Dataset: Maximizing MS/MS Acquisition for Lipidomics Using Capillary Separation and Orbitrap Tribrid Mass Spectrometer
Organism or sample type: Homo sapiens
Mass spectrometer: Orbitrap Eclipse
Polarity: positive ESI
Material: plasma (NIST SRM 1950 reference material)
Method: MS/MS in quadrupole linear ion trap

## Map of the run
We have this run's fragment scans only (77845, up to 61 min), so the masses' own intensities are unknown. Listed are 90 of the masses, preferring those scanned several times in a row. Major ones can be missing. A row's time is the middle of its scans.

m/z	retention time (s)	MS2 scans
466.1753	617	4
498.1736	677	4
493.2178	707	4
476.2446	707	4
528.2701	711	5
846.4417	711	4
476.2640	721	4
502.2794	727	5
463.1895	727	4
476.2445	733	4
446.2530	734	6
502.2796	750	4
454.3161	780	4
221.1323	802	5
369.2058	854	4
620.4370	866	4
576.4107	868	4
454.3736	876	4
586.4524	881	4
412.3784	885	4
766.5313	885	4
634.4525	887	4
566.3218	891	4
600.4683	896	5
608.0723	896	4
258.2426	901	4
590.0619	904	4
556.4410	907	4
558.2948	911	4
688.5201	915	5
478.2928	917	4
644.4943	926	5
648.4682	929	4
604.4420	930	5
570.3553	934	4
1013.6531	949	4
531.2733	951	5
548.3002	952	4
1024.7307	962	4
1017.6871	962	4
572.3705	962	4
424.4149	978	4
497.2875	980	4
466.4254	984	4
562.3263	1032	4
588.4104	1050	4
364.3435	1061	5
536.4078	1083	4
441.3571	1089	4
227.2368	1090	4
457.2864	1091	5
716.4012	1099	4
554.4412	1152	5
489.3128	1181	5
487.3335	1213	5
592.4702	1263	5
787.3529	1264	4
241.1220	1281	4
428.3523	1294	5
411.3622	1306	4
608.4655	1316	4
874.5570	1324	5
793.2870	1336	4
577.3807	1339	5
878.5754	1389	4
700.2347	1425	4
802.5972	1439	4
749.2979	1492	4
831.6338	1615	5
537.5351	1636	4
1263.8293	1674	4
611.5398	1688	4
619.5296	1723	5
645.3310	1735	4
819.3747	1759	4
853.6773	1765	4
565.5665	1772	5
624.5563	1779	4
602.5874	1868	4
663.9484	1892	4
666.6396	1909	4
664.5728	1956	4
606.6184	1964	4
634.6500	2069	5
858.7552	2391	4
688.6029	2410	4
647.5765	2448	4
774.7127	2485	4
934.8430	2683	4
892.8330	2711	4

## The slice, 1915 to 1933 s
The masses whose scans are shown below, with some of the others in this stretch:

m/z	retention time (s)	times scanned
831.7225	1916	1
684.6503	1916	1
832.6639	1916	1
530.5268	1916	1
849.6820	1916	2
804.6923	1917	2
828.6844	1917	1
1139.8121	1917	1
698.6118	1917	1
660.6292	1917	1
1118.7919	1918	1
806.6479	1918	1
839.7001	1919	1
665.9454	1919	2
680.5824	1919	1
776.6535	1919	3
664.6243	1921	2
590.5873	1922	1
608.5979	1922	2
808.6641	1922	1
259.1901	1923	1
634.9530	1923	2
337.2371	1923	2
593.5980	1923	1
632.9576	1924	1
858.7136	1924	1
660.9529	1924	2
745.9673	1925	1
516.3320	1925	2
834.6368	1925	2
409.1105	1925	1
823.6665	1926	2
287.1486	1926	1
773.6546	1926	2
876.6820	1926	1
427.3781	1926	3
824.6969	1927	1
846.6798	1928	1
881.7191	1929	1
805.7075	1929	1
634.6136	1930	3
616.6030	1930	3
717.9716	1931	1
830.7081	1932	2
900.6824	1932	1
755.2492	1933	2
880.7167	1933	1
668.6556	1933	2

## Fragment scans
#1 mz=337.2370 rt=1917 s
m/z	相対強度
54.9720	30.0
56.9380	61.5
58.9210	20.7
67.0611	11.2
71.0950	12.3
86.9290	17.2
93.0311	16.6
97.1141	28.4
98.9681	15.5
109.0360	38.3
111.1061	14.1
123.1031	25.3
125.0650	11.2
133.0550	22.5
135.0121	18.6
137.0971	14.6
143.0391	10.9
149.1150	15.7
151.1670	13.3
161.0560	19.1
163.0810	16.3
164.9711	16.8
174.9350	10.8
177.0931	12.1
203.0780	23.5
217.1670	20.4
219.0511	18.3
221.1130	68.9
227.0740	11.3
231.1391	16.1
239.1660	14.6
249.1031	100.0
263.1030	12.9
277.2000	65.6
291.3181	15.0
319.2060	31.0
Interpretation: Ion formula probably C20H33O4+. Some main peaks are unassigned, so the spectrum may be mixed.

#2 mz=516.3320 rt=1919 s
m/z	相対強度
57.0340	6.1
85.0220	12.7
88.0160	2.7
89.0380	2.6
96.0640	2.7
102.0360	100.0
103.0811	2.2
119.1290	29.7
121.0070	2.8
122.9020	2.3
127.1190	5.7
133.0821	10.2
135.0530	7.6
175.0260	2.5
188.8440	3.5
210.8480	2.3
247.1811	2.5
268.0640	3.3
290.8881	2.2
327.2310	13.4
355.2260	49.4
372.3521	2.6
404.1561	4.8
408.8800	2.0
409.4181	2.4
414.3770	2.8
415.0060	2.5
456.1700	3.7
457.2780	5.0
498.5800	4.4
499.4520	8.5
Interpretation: Ion formula probably C30H46NO6+. Some main peaks are unassigned, so the spectrum may be mixed.

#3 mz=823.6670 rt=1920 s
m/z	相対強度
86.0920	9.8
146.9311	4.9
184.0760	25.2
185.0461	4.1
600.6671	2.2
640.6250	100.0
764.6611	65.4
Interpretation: Probably SM 41:1;O2, C46H93N2O6P, as [M+Na]+. A better scan would help confirm this. Confidence 0.88.
Peak formulas, by exact mass:
  184.0760: C12H10NO+

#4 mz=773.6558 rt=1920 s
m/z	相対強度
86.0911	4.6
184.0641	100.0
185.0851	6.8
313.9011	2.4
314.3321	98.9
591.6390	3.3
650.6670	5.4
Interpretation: A weak lead: SM 39:1;O2, C44H89N2O6P, [M+H]+. A better scan would help confirm this. Confidence 0.62.

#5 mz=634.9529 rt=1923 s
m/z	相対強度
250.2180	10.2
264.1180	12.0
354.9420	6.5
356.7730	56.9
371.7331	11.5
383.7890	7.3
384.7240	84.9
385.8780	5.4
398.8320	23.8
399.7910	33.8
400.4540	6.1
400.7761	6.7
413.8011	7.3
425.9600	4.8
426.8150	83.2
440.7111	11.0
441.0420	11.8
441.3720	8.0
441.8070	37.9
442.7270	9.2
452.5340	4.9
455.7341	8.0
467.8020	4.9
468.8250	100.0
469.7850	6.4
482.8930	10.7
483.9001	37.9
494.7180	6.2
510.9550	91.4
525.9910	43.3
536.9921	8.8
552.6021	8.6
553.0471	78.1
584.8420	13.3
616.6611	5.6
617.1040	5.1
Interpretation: Reads as inorganic or metal-containing ion. Confidence 0.65.

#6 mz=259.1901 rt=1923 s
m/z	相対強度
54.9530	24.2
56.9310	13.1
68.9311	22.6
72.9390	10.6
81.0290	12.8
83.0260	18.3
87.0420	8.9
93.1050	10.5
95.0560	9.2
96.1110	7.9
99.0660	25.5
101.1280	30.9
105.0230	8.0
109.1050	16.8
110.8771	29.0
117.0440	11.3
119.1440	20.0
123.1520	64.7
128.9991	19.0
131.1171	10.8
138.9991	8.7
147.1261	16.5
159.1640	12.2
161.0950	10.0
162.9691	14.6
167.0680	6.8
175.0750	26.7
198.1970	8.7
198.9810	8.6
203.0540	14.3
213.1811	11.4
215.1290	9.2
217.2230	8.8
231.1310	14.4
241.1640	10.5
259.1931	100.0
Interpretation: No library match. No formula scored well.

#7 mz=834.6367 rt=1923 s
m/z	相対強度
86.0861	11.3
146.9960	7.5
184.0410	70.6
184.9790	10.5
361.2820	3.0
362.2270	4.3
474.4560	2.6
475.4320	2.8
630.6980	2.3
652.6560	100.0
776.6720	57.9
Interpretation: Ion formula probably C49H89NO7P+. A better scan would help confirm this.

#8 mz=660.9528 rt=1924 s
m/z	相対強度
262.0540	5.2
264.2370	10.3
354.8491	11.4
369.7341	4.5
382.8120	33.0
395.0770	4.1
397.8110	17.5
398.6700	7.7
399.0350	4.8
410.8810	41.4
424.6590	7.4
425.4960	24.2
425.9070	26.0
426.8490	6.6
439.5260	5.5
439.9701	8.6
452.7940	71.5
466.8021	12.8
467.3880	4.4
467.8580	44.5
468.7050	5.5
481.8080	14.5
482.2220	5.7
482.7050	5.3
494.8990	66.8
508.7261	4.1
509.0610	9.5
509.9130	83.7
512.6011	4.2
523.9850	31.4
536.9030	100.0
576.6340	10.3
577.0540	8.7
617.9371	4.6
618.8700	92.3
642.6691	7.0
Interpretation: Reads as inorganic or metal-containing ion. Confidence 0.65.

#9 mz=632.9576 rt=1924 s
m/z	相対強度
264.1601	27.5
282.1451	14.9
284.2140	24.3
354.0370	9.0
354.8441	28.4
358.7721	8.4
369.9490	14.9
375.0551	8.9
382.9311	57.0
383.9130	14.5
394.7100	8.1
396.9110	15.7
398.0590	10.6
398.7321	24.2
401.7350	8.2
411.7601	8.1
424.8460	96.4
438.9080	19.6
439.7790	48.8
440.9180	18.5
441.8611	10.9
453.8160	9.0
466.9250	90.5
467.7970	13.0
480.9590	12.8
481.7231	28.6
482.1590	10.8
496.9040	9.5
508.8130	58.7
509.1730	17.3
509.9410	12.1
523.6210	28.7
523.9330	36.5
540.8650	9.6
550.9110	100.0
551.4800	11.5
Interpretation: Reads as inorganic or metal-containing ion. Confidence 0.65.

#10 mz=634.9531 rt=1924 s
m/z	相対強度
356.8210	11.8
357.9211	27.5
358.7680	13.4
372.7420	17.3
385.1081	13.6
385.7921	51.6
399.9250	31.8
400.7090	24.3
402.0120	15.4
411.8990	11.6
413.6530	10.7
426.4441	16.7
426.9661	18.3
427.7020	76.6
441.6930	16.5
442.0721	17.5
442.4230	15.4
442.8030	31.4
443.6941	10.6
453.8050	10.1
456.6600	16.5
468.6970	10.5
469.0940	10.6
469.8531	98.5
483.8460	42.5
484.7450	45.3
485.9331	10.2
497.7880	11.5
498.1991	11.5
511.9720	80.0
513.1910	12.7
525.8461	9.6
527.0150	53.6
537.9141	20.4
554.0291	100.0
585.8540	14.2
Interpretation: Reads as inorganic or metal-containing ion. Confidence 0.65.

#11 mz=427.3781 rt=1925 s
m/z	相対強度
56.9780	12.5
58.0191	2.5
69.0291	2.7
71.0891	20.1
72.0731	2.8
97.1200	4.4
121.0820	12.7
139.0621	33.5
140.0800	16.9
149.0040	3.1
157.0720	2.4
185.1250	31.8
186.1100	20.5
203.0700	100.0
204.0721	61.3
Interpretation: Ion formula probably C26H51O4+. Some main peaks are unassigned, so the spectrum may be mixed.

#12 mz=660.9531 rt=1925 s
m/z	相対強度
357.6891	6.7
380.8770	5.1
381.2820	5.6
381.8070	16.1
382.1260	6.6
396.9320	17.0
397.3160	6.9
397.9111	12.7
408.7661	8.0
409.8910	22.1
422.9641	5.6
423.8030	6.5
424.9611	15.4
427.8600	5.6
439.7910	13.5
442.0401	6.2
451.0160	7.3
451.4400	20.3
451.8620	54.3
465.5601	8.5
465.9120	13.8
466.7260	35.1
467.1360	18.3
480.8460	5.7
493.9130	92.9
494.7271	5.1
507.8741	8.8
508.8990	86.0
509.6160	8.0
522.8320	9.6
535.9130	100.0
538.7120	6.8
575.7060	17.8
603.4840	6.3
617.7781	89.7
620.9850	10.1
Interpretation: Reads as inorganic or metal-containing ion. Confidence 0.65.

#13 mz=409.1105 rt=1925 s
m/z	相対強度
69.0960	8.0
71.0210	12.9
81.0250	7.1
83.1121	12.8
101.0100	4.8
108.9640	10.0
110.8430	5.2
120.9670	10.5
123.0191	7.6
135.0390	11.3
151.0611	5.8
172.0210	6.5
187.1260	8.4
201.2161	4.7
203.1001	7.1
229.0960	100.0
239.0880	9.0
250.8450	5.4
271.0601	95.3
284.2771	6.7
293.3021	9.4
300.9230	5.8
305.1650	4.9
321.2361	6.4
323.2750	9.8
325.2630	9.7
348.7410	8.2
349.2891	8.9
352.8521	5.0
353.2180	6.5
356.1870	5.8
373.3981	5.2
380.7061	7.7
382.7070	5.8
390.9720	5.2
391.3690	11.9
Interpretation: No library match. No formula scored well.

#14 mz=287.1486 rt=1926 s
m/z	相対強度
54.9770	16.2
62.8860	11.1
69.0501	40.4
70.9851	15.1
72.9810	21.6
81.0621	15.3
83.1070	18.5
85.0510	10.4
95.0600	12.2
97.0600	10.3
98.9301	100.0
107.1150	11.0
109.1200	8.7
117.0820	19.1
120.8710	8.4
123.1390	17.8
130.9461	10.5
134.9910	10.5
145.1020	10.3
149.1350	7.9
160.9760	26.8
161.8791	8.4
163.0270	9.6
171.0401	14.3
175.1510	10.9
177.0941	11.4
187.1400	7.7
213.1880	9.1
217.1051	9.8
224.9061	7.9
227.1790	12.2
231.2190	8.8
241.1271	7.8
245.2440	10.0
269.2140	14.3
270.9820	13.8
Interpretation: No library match. No formula scored well.

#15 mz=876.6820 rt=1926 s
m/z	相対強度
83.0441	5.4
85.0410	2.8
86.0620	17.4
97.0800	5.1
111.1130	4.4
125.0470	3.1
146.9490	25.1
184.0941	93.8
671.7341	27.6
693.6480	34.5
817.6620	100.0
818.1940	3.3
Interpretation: Ion formula probably C52H95NO7P+. A better scan would help confirm this.

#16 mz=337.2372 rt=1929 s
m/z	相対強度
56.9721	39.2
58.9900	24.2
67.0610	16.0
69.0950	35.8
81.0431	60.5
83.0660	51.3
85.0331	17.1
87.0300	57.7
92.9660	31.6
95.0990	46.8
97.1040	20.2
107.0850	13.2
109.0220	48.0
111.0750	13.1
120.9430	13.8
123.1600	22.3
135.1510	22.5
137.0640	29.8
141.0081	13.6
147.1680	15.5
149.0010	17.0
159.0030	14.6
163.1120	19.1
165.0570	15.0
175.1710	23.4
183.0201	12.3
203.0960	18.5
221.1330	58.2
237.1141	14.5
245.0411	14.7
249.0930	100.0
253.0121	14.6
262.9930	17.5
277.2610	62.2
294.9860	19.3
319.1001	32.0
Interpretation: Ion formula probably C20H33O4+. Some main peaks are unassigned, so the spectrum may be mixed.

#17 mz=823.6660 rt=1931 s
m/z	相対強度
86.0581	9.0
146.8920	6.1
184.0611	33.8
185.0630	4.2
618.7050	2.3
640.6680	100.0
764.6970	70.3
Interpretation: The ion is C46H93N2NaO6P+. A better scan would help confirm this.

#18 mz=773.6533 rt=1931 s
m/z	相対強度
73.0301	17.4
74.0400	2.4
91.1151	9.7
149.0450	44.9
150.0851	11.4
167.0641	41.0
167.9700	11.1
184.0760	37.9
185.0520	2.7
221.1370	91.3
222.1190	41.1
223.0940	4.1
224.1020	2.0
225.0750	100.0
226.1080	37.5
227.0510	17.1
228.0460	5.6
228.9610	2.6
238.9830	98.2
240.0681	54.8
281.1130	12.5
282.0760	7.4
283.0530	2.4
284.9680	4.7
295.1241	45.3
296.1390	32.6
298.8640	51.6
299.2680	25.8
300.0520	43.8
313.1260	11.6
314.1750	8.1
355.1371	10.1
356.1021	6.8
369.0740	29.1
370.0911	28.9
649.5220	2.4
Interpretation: Ion formula probably C44H90N2O6P+.

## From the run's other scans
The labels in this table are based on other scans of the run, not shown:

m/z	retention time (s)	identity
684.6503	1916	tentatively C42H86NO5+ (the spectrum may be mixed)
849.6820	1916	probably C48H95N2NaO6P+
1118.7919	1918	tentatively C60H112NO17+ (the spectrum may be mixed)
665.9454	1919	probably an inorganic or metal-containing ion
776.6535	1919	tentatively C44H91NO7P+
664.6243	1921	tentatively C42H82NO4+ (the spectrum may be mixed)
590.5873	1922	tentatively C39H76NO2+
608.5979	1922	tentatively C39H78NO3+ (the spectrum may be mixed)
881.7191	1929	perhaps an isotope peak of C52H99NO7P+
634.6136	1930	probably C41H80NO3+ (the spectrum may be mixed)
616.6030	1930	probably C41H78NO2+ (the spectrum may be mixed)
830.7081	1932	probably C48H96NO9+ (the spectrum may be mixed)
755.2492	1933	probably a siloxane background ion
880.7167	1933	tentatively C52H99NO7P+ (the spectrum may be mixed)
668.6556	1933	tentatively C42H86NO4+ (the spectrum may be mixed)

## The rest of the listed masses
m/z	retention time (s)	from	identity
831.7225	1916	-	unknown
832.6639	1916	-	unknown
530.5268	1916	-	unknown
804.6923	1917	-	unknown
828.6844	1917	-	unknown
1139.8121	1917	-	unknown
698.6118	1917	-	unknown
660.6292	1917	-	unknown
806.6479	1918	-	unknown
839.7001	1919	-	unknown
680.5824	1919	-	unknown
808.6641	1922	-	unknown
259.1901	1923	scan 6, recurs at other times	unknown (perhaps background, or a peak's tail)
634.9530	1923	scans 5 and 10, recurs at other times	probably an inorganic or metal-containing ion (perhaps background, or a peak's tail)
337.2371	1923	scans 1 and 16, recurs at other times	tentatively C20H33O4+ (the spectrum may be mixed) (perhaps background, or a peak's tail)
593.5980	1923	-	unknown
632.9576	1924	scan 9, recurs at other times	probably an inorganic or metal-containing ion (perhaps background, or a peak's tail)
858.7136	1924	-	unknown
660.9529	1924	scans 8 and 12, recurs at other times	probably an inorganic or metal-containing ion (perhaps background, or a peak's tail)
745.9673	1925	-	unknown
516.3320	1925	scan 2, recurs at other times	tentatively C30H46NO6+ (the spectrum may be mixed) (perhaps background, or a peak's tail)
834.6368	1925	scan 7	tentatively C49H89NO7P+
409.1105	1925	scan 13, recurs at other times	unknown (perhaps background, or a peak's tail)
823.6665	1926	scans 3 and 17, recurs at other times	likely SM 41:1;O2, C46H93N2O6P [M+Na]+ (perhaps background, or a peak's tail)
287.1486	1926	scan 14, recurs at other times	unknown (perhaps background, or a peak's tail)
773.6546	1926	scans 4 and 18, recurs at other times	tentatively SM 39:1;O2, C44H89N2O6P [M+H]+ (perhaps background, or a peak's tail)
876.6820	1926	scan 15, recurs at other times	tentatively C52H95NO7P+ (perhaps background, or a peak's tail)
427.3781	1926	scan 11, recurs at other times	tentatively C26H51O4+ (the spectrum may be mixed) (perhaps background, or a peak's tail)
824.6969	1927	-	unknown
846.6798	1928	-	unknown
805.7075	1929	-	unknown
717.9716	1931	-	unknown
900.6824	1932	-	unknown